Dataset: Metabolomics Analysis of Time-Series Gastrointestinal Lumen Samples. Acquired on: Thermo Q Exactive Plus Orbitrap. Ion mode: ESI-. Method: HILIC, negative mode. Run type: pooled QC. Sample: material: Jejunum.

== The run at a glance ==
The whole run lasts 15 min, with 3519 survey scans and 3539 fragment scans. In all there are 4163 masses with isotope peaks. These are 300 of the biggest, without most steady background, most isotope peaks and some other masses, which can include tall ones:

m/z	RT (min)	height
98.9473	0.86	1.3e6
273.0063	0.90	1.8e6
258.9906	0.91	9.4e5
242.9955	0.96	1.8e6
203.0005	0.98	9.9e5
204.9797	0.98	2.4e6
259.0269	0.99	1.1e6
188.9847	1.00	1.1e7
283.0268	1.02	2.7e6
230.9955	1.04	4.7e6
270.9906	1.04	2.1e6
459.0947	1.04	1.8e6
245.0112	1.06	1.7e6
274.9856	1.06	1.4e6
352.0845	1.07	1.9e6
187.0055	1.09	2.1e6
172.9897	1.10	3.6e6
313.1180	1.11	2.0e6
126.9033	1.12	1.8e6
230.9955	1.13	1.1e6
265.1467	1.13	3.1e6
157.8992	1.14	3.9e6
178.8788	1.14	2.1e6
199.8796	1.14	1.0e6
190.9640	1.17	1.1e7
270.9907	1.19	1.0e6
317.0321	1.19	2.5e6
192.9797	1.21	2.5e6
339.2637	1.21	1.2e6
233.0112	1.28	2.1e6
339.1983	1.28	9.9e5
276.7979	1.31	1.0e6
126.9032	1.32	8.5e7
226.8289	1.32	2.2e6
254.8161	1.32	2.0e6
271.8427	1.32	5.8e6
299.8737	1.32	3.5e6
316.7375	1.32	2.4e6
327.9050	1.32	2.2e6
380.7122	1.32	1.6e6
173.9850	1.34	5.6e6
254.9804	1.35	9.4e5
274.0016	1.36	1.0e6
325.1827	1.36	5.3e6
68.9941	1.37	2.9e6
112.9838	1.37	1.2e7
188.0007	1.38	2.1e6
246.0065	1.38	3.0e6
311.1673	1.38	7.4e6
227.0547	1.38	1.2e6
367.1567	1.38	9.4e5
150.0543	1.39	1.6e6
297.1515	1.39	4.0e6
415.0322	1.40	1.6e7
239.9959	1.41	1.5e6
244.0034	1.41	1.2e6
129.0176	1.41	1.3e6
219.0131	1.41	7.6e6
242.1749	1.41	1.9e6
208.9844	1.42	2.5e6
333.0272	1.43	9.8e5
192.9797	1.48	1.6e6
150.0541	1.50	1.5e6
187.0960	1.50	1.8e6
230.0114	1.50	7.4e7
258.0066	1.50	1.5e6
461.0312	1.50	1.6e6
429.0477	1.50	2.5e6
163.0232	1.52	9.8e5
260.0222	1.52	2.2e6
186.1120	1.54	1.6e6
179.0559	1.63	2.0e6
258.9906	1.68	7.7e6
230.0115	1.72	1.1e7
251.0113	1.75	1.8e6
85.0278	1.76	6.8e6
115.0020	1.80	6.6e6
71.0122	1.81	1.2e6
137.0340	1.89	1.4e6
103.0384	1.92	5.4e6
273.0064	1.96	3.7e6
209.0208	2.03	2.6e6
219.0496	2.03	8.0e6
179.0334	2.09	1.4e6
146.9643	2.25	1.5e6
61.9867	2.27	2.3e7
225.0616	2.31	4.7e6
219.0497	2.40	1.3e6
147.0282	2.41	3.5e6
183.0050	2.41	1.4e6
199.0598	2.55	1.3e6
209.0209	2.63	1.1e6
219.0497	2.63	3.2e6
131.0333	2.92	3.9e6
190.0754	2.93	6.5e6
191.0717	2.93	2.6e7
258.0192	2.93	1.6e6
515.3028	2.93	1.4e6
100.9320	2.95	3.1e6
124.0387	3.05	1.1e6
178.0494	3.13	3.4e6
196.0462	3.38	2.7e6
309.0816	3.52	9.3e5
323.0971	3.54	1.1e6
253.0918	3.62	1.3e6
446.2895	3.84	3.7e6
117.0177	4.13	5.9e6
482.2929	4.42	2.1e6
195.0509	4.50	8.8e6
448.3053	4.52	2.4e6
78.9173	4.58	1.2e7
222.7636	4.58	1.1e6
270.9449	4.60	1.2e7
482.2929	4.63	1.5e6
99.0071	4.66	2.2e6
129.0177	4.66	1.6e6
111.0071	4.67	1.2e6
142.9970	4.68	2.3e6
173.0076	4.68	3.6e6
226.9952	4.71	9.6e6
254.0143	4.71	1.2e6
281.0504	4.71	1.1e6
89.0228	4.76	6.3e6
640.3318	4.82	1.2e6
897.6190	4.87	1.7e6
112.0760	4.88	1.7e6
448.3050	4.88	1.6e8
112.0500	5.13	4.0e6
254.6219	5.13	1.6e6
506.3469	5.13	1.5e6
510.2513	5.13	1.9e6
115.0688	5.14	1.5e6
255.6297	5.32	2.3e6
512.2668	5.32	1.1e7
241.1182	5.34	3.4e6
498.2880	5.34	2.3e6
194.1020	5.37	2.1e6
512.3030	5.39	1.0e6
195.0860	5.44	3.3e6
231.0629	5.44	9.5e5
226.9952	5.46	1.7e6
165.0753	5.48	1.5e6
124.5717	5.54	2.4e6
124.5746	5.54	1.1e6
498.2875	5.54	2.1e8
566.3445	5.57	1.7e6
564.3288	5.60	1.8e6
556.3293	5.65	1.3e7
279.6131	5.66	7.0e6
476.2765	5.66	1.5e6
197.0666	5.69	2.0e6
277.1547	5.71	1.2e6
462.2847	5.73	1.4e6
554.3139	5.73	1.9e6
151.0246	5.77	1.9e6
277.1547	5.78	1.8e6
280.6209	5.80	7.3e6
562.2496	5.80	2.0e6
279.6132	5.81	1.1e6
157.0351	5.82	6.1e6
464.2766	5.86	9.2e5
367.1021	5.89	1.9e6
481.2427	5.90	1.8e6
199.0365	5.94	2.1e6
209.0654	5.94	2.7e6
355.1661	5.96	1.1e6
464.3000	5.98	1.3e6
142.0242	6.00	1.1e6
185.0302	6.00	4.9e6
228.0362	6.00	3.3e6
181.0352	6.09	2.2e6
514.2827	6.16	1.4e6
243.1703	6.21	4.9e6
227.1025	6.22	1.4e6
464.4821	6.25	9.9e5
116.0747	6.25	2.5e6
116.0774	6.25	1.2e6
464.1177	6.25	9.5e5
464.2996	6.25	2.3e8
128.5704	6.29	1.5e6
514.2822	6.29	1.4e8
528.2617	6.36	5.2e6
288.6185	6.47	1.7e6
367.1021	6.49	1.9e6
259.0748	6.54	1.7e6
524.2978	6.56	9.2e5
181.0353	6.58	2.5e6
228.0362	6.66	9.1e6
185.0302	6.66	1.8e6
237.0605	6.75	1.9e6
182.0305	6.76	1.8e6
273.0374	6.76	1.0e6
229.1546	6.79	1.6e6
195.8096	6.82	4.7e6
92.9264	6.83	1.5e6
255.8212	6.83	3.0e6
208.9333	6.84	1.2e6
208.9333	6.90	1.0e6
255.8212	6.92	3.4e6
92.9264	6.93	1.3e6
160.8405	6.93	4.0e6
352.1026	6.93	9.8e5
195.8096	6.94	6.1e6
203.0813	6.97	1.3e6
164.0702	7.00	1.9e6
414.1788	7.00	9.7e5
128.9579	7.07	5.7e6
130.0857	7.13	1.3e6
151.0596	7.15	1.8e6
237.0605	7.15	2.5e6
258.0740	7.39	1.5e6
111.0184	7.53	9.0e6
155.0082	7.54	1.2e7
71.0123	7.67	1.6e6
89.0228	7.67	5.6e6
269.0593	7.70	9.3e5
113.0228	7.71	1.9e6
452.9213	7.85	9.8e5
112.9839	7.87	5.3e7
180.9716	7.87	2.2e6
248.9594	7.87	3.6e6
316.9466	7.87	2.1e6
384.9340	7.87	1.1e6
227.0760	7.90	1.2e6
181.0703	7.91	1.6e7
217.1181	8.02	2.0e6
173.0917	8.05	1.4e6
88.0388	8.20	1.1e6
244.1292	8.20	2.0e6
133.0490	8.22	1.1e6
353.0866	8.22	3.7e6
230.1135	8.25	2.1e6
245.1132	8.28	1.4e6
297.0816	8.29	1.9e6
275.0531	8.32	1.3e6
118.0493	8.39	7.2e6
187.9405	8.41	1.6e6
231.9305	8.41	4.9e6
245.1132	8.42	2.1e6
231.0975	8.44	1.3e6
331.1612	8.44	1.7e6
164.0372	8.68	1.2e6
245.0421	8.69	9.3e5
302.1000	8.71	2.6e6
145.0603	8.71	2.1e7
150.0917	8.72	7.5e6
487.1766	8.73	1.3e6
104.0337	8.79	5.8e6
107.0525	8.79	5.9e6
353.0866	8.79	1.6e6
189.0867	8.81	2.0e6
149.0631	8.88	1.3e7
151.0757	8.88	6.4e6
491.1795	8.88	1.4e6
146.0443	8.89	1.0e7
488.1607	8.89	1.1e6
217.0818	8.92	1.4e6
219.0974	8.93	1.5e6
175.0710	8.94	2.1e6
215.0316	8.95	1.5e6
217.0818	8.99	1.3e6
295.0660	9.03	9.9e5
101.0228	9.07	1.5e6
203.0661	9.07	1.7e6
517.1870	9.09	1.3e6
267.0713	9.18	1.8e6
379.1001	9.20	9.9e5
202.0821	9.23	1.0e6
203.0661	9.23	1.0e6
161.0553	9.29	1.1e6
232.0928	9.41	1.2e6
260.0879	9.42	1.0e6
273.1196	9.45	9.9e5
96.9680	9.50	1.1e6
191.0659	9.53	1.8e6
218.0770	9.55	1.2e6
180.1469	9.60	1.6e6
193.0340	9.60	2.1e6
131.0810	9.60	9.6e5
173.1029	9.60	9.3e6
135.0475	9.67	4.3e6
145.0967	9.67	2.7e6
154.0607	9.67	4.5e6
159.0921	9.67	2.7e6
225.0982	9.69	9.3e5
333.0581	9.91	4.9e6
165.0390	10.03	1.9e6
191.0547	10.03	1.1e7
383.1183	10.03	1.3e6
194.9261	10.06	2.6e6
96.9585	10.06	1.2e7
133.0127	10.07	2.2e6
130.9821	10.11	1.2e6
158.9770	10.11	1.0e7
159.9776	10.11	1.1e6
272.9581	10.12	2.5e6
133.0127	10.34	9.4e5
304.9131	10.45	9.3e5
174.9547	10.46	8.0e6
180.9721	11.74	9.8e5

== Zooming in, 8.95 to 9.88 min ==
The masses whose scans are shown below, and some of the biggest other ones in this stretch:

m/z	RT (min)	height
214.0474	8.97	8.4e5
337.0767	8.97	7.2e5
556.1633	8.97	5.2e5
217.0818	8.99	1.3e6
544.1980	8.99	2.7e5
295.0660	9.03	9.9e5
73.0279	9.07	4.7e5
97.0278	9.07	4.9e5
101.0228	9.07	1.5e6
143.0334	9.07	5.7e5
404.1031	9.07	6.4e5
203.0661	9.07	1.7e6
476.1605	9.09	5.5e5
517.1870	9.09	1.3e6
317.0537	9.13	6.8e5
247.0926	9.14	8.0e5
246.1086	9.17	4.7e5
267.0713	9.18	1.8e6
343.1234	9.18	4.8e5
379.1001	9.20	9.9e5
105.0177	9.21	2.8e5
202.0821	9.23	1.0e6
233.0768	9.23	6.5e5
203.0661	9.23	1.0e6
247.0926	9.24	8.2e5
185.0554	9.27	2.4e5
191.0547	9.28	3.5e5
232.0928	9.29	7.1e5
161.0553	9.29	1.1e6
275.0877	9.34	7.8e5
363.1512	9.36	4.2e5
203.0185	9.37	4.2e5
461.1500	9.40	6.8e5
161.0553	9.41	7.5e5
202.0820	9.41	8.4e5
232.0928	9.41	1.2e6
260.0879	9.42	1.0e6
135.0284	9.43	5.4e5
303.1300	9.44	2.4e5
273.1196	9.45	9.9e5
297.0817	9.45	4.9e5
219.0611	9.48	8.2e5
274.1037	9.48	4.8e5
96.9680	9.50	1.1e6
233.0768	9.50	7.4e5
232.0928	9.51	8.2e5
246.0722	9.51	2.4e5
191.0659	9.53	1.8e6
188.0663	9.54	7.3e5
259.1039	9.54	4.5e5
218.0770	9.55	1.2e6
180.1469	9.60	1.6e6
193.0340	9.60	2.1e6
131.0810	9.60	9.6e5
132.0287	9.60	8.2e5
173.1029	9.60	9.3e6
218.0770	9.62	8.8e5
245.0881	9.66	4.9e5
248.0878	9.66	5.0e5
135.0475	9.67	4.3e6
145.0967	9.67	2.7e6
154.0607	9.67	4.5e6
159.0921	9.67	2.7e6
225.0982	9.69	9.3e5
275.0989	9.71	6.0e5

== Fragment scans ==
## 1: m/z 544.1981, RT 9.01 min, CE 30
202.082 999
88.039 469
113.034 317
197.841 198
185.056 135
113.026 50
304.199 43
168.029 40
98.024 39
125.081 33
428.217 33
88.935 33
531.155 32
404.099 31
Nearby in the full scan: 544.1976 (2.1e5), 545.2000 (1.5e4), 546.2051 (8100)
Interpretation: Fragments with one fitting formula: 113.034 C4H5N2O2-, 88.039 C3H6NO2-. Tentative formulas, best first: C19H34N3O15- 0.27.

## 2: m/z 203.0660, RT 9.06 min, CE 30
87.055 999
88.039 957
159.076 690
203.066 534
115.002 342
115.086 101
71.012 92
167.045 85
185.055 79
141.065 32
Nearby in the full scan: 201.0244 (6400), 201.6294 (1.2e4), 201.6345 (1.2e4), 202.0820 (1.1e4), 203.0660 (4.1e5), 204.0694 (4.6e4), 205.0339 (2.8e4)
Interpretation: The ion is C7H11N2O5-. Confidence 1.00. Likely class: Carboxylic acids and derivatives.
Peaks: 203.066 C7H11N2O5- (precursor); 185.055 C7H9N2O4-; 167.045 C7H7N2O3-; 159.076 C6H11N2O3-; 115.086 C5H11N2O-; 115.002 C4H3O4-; 88.039 C3H6NO2-; 87.055 C3H7N2O-; 71.012 C3H3O2-

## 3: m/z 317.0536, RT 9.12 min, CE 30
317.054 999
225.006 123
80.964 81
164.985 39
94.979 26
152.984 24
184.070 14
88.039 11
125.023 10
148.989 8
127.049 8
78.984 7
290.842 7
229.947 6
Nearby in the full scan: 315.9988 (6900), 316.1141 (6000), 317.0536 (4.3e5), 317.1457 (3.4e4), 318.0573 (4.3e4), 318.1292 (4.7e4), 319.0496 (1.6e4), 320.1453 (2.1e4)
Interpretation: C9H17O10S-; most likely C9H18O10S as [M-H]-. No structure assigned. Confidence 0.97.
Peaks: 317.054 C9H17O10S- (precursor); 225.006 C6H9O7S-; 164.985 C4H5O5S-; 152.984 C3H5O5S-; 148.989 C4H5O4S-; 125.023 C6H5O3-; 94.979 CH3O3S-; 80.964 HO3S-; 78.984 CH3O2S-
Candidates for C9H18O10S [M-H]-, with the chance of each: O=S(=O)(O)CC1OC(OCC(O)CO)C(O)C(O)C1O 0.44; O=S(=O)(O)CC1OC(OC(CO)CO)C(O)C(O)C1O 0.19; something else 0.37

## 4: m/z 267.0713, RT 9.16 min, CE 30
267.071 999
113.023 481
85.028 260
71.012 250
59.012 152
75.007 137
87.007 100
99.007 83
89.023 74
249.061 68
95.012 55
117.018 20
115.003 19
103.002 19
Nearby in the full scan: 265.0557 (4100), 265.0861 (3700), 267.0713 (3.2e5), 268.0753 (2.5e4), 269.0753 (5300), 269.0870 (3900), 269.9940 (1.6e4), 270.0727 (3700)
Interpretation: The ion is C9H15O9-. Confidence 1.00.
Peaks: 267.071 C9H15O9- (precursor); 249.061 C9H13O8-; 117.018 C4H5O4-; 115.003 C4H3O4-; 113.023 C5H5O3-; 99.007 C4H3O3-; 95.012 C5H3O2-; 89.023 C3H5O3-; 87.007 C3H3O3-; 85.028 C4H5O2-; 75.007 C2H3O3-; 71.012 C3H3O2-; 59.012 C2H3O2-

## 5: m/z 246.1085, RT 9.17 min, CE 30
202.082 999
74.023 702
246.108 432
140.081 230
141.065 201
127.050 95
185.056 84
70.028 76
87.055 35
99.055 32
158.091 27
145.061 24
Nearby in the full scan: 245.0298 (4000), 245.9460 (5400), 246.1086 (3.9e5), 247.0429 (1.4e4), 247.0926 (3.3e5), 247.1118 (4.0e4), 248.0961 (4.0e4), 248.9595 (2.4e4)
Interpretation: C9H16N3O5-; most likely C9H17N3O5 as [M-H]-. No structure assigned. Confidence 1.00. Likely class: Carboxylic acids and derivatives.
Peaks: 246.108 C9H16N3O5- (precursor); 202.082 C7H12N3O4-; 185.056 C7H9N2O4-; 141.065 C6H9N2O2-; 140.081 C6H10N3O-; 127.050 C5H7N2O2-; 74.023 C2H4NO2-; 70.028 C3H4NO-

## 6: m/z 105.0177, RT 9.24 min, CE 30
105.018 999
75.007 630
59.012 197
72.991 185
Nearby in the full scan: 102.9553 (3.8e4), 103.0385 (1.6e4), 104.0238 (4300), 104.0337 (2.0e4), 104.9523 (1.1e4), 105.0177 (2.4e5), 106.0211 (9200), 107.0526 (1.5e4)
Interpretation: The ion is C3H5O4-. Confidence 0.99.
Peaks: 105.018 C3H5O4- (precursor); 75.007 C2H3O3-; 72.991 C2HO3-; 59.012 C2H3O2-

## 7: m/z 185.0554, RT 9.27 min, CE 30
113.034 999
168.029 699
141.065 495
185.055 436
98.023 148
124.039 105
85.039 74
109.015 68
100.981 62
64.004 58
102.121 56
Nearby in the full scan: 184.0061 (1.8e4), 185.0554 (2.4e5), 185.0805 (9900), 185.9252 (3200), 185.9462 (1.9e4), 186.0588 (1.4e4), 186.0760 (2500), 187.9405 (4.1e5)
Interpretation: Ion formula probably C7H9N2O4-. Confidence 0.82. Likely class: Carboxylic acids and derivatives. May be an in-source fragment.
Peaks: 185.055 C7H9N2O4- (precursor); 168.029 C7H6NO4-; 141.065 C6H9N2O2-; 124.039 C6H6NO2-; 113.034 C4H5N2O2-; 98.023 C4H4NO2-; 85.039 C3H5N2O-

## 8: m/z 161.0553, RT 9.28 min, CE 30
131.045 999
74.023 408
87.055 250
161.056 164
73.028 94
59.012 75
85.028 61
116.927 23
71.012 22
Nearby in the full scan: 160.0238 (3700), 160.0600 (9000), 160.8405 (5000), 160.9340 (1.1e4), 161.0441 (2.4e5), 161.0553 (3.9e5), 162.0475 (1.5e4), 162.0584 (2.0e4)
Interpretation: Neutral formula C5H10N2O4 ([M-H]-); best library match Serylglycine, SMILES NC(CO)C(=O)NCC(=O)O.
Peaks: 161.056 C5H9N2O4- (precursor); 131.045 C4H7N2O3-; 87.055 C3H7N2O-; 74.023 C2H4NO2- glycinate

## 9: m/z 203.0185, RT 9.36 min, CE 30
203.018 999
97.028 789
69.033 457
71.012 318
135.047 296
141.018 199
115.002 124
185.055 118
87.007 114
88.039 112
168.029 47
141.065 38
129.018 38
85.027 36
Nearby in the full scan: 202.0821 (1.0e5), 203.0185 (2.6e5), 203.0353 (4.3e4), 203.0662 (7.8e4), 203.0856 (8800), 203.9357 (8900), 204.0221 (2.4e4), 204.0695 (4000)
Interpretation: C7H7O7-; most likely C7H8O7 as [M-H]-. No structure assigned. Confidence 0.99.
Peaks: 203.018 C7H7O7- (precursor); 141.018 C6H5O4-; 129.018 C5H5O4-; 115.002 C4H3O4-; 97.028 C5H5O2-; 87.007 C3H3O3-; 85.027 C4H5O2-; 71.012 C3H3O2-; 69.033 C4H5O-
Candidates for C7H8O7 [M-H]-, with the chance of each: O=C(O)CC(O)C1OC(=O)C(O)=C1O 0.24; Daucic acid, O=C(O)C1=CC(O)C(O)C(C(=O)O)O1 0.12; something else 0.64

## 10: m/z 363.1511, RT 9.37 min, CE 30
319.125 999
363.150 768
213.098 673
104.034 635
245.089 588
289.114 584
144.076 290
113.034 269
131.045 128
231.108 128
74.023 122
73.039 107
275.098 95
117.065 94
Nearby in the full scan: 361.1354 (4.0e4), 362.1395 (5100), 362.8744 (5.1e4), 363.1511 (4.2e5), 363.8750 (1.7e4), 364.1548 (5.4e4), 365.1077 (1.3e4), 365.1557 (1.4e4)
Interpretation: The ion is C13H23N4O8-. Confidence 0.98.
Peaks: 363.150 C13H23N4O8- (precursor); 319.125 C11H19N4O7-; 231.108 C8H15N4O4-; 213.098 C8H13N4O3-; 144.076 C5H10N3O2-; 131.045 C4H7N2O3-; 117.065 C4H9N2O2-; 113.034 C4H5N2O2-; 104.034 C3H6NO3-; 74.023 C2H4NO2-; 73.039 C2H5N2O-

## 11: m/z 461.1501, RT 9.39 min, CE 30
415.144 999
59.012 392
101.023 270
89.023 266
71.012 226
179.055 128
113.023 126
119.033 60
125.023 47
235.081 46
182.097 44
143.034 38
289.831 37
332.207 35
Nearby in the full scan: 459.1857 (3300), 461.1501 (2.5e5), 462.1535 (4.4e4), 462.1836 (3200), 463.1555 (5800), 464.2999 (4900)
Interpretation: The ion is C16H29O15-. Confidence 0.99.
Peaks: 415.144 C15H27O13-; 235.081 C9H15O7-; 179.055 C6H11O6-; 125.023 C6H5O3-; 119.033 C4H7O4-; 113.023 C5H5O3-; 101.023 C4H5O3-; 89.023 C3H5O3-; 71.012 C3H3O2-; 59.012 C2H3O2-

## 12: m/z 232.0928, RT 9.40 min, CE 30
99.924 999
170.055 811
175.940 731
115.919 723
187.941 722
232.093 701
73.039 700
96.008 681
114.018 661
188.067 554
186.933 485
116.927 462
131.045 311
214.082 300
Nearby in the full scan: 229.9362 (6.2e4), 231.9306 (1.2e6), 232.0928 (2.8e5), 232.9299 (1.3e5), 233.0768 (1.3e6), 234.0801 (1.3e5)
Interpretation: C8H14N3O5-; most likely C8H15N3O5 as [M-H]-. No structure assigned. Some main peaks are unassigned, so the spectrum may be mixed. The spectrum may be mixed.

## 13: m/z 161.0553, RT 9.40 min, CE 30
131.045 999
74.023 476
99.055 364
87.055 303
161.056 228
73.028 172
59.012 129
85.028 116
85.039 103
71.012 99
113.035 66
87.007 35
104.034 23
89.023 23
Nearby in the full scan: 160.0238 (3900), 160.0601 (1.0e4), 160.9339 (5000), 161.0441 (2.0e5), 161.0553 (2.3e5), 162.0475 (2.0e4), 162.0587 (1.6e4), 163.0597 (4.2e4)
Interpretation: Precursor loses CH2O to 131.045, C2H2O3 to 87.055. Fragments with one fitting formula: 87.055 C3H7N2O-, 85.039 C3H5N2O-, 74.023 C2H4NO2-, 73.028 C3H5O2-, 71.012 C3H3O2-, 59.012 C2H3O2-.

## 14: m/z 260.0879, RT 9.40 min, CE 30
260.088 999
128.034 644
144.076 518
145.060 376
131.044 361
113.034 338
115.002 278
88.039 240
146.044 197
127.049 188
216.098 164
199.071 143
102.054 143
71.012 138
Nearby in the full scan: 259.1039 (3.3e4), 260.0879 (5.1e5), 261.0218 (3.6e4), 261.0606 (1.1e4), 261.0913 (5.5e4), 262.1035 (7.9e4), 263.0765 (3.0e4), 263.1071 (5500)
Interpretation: C9H14N3O6-; most likely C9H15N3O6 as [M-H]-. No structure assigned. Confidence 1.00.
Peaks: 260.088 C9H14N3O6- (precursor); 216.098 C8H14N3O4-; 199.071 C8H11N2O4-; 146.044 C5H8NO4-; 145.060 C5H9N2O3-; 144.076 C5H10N3O2-; 131.044 C4H7N2O3-; 128.034 C5H6NO3-; 127.049 C5H7N2O2-; 115.002 C4H3O4-; 113.034 C4H5N2O2-; 102.054 C4H8NO2-; 88.039 C3H6NO2-; 71.012 C3H3O2-
Candidates for C9H15N3O6 [M-H]-, with the chance of each: Gly-Gly-Glu, NCC(=O)NCC(=O)NC(CCC(=O)O)C(=O)O 0.06; Asn-Glu, NC(=O)CC(N)C(=O)NC(CCC(=O)O)C(=O)O 0.04; something else 0.90

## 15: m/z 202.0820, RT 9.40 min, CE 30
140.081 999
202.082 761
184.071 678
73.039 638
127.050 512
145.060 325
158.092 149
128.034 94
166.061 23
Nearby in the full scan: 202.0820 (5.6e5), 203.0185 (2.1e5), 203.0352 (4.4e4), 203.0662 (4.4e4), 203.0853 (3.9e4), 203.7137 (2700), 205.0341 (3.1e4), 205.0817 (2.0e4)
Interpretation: [M-H]-, C7H13N3O4, N=C(O)CCC(N=C(O)CN)C(=O)O, Glycyl-L-glutamine [level 2].
Peaks: 202.082 C7H12N3O4- (precursor); 184.071 C7H10N3O3-; 166.061 C7H8N3O2-; 158.092 C6H12N3O2-; 145.060 C5H9N2O3-; 140.081 C6H10N3O-; 128.034 C5H6NO3-; 127.050 C5H7N2O2-; 73.039 C2H5N2O-

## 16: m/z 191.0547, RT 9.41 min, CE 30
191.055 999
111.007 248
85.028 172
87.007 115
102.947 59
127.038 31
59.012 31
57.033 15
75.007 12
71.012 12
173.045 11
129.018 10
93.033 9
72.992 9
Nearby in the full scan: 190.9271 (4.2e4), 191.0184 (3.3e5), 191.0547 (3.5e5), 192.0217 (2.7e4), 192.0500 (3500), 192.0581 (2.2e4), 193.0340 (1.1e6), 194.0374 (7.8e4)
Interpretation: [M-H]- of C7H12O6; best candidate, uncertain: Quinic acid, O=C(O)C1(O)CC(O)C(O)C(O)C1. This scan alone may not settle the call. Confidence 0.53. The spectrum may be mixed.
Peaks: 191.055 C7H11O6- (precursor); 173.045 C7H9O5-; 129.018 C5H5O4-; 127.038 C6H7O3-; 111.007 C5H3O3-; 87.007 C3H3O3-; 85.028 C4H5O2-; 75.007 C2H3O3-; 71.012 C3H3O2-; 59.012 C2H3O2-; 57.033 C3H5O-
Candidates for C7H12O6 [M-H]-, with the chance of each: Quinic acid, O=C(O)C1(O)CC(O)C(O)C(O)C1 0.53; 2,4-dihydroxy-2,4-dimethylpentanedioic acid, CC(O)(CC(C)(O)C(=O)O)C(=O)O 0.04; 2,4,5-trihydroxy-6-methyloxane-2-carboxylic acid, CC1OC(O)(C(=O)O)CC(O)C1O 0.04; something else 0.39

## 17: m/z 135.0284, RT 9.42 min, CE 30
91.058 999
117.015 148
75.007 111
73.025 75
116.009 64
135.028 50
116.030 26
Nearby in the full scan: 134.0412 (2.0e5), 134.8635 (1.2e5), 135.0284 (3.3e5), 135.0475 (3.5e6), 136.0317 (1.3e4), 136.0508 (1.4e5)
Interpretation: The ion is C4H7O5-. This scan alone may not settle the call. Some main peaks are unassigned, so the spectrum may be mixed. The spectrum may be mixed.

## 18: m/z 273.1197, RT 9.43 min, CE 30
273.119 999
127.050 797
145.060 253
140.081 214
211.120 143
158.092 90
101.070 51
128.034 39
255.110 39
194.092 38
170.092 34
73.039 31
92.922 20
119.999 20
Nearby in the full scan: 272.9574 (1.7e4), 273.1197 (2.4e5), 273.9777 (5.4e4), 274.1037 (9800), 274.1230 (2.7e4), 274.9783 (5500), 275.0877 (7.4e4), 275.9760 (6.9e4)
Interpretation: The ion is C10H17N4O5-. Confidence 1.00.
Peaks: 273.119 C10H17N4O5- (precursor); 194.092 C9H12N3O2-; 170.092 C7H12N3O2-; 158.092 C6H12N3O2-; 145.060 C5H9N2O3-; 140.081 C6H10N3O-; 128.034 C5H6NO3-; 127.050 C5H7N2O2-; 101.070 C4H9N2O-

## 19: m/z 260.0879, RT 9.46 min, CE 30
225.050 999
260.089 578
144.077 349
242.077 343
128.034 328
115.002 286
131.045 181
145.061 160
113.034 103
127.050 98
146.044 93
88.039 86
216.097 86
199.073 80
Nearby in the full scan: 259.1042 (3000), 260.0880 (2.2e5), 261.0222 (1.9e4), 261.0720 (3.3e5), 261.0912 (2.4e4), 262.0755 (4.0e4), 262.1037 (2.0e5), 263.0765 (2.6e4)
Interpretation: Precursor loses H2O to 242.077, H2O + NH3 to 225.050, C5H7NO3 to 131.045. Tentative formulas, best first: C9H14N3O6- 0.77; C7H19NO7P- 0.12. If right, neutral C9H15N3O6, [M-H]-. Assuming C9H14N3O6-: assigned ions: 242.077 C9H12N3O5-, 225.050 C9H9N2O5-, 216.097 C8H14N3O4-, 146.044 C5H8NO4-, 145.061 C5H9N2O3-, 144.077 C5H10N3O2-, 131.045 C4H7N2O3-, 128.034 C5H6NO3-, 127.050 C5H7N2O2-, 115.002 C4H3O4-, 113.034 C4H5N2O2-, 88.039 C3H6NO2-.

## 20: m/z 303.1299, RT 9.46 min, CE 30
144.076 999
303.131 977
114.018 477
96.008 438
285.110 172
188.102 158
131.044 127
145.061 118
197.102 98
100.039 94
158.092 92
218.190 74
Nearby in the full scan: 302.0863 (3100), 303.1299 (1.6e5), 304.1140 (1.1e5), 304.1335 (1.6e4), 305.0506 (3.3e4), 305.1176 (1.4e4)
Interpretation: C11H19N4O6-; most likely C11H20N4O6 as [M-H]-. No structure assigned. Confidence 0.96.
Peaks: 303.131 C11H19N4O6- (precursor); 188.102 C7H14N3O3-; 158.092 C6H12N3O2-; 145.061 C5H9N2O3-; 144.076 C5H10N3O2-; 131.044 C4H7N2O3-; 114.018 C4H4NO3-; 100.039 C4H6NO2-; 96.008 C4H2NO2-
Candidates for C11H20N4O6 [M-H]-, with the chance of each: Thr-Ala-Asn, CC(NC(=O)C(N)C(C)O)C(=O)NC(CC(N)=O)C(=O)O 0.17; Ala-Thr-Asn, CC(N)C(=O)NC(C(=O)NC(CC(N)=O)C(=O)O)C(C)O 0.08; something else 0.75

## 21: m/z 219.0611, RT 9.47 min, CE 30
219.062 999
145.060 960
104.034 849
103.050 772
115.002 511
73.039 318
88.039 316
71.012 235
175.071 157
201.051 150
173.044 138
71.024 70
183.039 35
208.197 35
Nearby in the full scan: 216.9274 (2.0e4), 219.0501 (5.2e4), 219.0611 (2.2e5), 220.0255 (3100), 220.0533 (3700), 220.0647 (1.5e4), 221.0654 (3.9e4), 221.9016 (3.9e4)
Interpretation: The ion is C7H11N2O6-. Confidence 1.00.
Peaks: 219.062 C7H11N2O6- (precursor); 201.051 C7H9N2O5-; 175.071 C6H11N2O4-; 145.060 C5H9N2O3-; 115.002 C4H3O4-; 104.034 C3H6NO3-; 103.050 C3H7N2O2-; 88.039 C3H6NO2-; 73.039 C2H5N2O-; 71.024 C2H3N2O-; 71.012 C3H3O2-

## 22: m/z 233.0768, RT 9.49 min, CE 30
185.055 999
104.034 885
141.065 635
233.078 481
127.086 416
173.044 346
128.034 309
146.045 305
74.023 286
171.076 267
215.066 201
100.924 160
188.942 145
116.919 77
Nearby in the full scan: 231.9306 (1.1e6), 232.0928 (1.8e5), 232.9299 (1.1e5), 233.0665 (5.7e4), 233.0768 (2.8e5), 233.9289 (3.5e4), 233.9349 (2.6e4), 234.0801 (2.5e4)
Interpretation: Tentatively H-glu-ser-oh, NC(CCC(=O)O)C(=O)NC(CO)C(=O)O or a related isomer (C8H14N2O6, [M-H]-). Confidence 0.54.
Peaks: 233.078 C8H13N2O6- (precursor); 215.066 C8H11N2O5-; 185.055 C7H9N2O4-; 173.044 C7H9O5-; 171.076 C7H11N2O3-; 146.045 C5H8NO4-; 141.065 C6H9N2O2-; 128.034 C5H6NO3-; 127.086 C6H11N2O-; 104.034 C3H6NO3-; 74.023 C2H4NO2-

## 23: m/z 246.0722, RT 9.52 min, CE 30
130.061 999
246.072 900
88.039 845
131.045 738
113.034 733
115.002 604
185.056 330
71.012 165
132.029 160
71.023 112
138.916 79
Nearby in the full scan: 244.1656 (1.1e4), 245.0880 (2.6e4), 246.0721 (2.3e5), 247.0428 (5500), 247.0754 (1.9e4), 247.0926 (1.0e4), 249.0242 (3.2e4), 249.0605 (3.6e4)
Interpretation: The ion is C8H12N3O6-. Confidence 1.00.
Peaks: 246.072 C8H12N3O6- (precursor); 185.056 C7H9N2O4-; 132.029 C4H6NO4-; 131.045 C4H7N2O3-; 130.061 C4H8N3O2-; 115.002 C4H3O4-; 113.034 C4H5N2O2-; 88.039 C3H6NO2-; 71.023 C2H3N2O-; 71.012 C3H3O2-

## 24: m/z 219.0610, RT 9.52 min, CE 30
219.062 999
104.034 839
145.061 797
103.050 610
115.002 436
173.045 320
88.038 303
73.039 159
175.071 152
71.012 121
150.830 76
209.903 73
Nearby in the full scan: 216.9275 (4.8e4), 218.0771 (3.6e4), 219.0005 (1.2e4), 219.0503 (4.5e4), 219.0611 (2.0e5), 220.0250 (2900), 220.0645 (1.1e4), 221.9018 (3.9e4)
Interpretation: Tentatively H-ser-asp-oh, NC(CO)C(=O)NC(CC(=O)O)C(=O)O or a related isomer (C7H12N2O6, [M-H]-). Confidence 0.61. Likely class: Carboxylic acids and derivatives.
Peaks: 219.062 C7H11N2O6- (precursor); 175.071 C6H11N2O4-; 145.061 C5H9N2O3-; 115.002 C4H3O4-; 104.034 C3H6NO3-; 103.050 C3H7N2O2-; 88.038 C3H6NO2-; 73.039 C2H5N2O-; 71.012 C3H3O2-

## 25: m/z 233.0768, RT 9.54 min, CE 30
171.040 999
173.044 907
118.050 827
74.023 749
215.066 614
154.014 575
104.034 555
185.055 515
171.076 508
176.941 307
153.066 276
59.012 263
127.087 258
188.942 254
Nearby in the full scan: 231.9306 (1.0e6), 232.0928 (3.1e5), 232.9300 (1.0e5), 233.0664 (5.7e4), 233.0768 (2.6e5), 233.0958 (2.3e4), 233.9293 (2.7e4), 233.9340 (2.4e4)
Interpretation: C8H13N2O6-; most likely C8H14N2O6 as [M-H]-. No structure assigned. Confidence 0.99.
Peaks: 215.066 C8H11N2O5-; 185.055 C7H9N2O4-; 173.044 C7H9O5-; 171.076 C7H11N2O3-; 171.040 C6H7N2O4-; 154.014 C6H4NO4-; 153.066 C7H9N2O2-; 127.087 C6H11N2O-; 118.050 C4H8NO3-; 104.034 C3H6NO3-; 74.023 C2H4NO2-; 59.012 C2H3O2-
Candidates for C8H14N2O6 [M-H]-, with the chance of each: aspartylthreonine, CC(O)C(NC(=O)C(N)CC(=O)O)C(=O)O 0.11; H-glu-ser-oh, NC(CCC(=O)O)C(=O)NC(CO)C(=O)O 0.06; something else 0.83

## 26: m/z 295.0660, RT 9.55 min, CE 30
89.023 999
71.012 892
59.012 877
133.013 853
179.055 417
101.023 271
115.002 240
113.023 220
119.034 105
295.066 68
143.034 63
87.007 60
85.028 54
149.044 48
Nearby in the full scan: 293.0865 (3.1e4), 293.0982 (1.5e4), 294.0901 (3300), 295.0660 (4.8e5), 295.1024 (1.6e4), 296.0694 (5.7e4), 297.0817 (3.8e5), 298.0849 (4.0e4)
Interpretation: The ion is C10H15O10-. Confidence 1.00.
Peaks: 295.066 C10H15O10- (precursor); 179.055 C6H11O6-; 149.044 C5H9O5-; 143.034 C6H7O4-; 133.013 C4H5O5-; 119.034 C4H7O4-; 115.002 C4H3O4-; 113.023 C5H5O3-; 101.023 C4H5O3-; 89.023 C3H5O3-; 87.007 C3H3O3-; 85.028 C4H5O2-; 71.012 C3H3O2-; 59.012 C2H3O2-

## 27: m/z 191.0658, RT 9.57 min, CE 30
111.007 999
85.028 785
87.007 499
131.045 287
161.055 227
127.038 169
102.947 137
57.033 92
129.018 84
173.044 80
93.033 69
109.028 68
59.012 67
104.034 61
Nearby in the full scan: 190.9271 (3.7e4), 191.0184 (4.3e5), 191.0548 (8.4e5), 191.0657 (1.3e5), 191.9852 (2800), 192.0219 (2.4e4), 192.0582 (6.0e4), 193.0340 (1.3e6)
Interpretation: Ion formula probably C6H11N2O5-. Confidence 0.80. The spectrum may be mixed.
Peaks: 161.055 C5H9N2O4-; 131.045 C4H7N2O3-; 129.018 C5H5O4-; 111.007 C5H3O3-; 104.034 C3H6NO3-; 87.007 C3H3O3-; 85.028 C4H5O2-; 59.012 C2H3O2-; 57.033 C3H5O-

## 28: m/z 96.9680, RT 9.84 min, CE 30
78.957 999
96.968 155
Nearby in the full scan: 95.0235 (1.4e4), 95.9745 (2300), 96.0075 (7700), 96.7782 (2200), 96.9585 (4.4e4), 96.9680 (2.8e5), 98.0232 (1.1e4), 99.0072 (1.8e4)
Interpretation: Likely inorganic or metal-containing ion. Confidence 0.65.

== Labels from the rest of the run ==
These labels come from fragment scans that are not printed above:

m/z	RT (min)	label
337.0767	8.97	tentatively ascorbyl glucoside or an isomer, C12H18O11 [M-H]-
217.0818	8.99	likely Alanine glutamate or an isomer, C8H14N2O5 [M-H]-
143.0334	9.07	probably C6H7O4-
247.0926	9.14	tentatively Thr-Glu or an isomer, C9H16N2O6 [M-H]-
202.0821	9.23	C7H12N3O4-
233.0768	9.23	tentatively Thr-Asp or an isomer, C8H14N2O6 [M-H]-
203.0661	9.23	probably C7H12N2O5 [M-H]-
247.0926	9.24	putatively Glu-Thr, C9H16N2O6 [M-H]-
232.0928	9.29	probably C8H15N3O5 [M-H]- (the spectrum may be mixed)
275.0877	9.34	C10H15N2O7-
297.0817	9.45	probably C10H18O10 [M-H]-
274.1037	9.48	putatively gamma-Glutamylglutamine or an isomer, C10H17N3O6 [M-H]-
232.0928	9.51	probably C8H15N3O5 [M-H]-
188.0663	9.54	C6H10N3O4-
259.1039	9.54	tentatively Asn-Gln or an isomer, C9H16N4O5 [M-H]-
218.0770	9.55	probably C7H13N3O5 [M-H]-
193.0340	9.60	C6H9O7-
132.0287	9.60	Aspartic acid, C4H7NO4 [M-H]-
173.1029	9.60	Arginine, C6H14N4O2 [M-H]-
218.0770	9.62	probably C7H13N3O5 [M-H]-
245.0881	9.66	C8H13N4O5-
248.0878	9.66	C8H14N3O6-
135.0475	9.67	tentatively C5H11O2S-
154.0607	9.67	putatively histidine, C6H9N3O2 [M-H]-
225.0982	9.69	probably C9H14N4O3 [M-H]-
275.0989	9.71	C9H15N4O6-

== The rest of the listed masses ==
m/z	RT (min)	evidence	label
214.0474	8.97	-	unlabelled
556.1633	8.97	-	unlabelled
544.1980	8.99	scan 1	unlabelled
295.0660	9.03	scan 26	C10H15O10-
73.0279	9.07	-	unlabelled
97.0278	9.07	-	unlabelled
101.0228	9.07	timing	probably an in-source fragment of the molecule that gives 295.0660 (C10H15O10-)
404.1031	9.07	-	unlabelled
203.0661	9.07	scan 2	C7H11N2O5-
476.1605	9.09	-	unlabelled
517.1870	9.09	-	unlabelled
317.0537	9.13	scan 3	probably C9H18O10S [M-H]-
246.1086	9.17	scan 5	probably C9H17N3O5 [M-H]-
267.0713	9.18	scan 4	C9H15O9-
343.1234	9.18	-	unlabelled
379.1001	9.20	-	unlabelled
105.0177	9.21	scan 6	C3H5O4-
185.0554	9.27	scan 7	tentatively C7H9N2O4-
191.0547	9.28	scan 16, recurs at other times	tentatively Quinic acid, C7H12O6 [M-H]- (the spectrum may be mixed) (perhaps background, or a peak's tail)
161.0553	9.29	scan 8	putatively Serylglycine, C5H10N2O4 [M-H]-
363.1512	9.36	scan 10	C13H23N4O8-
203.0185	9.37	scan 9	probably C7H8O7 [M-H]-
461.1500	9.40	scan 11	C16H29O15-
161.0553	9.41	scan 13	unlabelled
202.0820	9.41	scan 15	putatively Glycyl-L-glutamine, C7H13N3O4 [M-H]-
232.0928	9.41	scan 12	probably C8H15N3O5 [M-H]- (the spectrum may be mixed)
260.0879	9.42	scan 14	probably C9H15N3O6 [M-H]-
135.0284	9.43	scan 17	probably C4H7O5- (the spectrum may be mixed)
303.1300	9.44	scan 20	probably C11H20N4O6 [M-H]-
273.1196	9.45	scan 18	C10H17N4O5-
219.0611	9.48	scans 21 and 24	tentatively H-ser-asp-oh or an isomer, C7H12N2O6 [M-H]-
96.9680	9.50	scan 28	probably an inorganic or metal-containing ion
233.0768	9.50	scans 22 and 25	tentatively H-glu-ser-oh or an isomer, C8H14N2O6 [M-H]-
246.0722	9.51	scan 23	C8H12N3O6-
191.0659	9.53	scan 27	tentatively C6H11N2O5- (the spectrum may be mixed)
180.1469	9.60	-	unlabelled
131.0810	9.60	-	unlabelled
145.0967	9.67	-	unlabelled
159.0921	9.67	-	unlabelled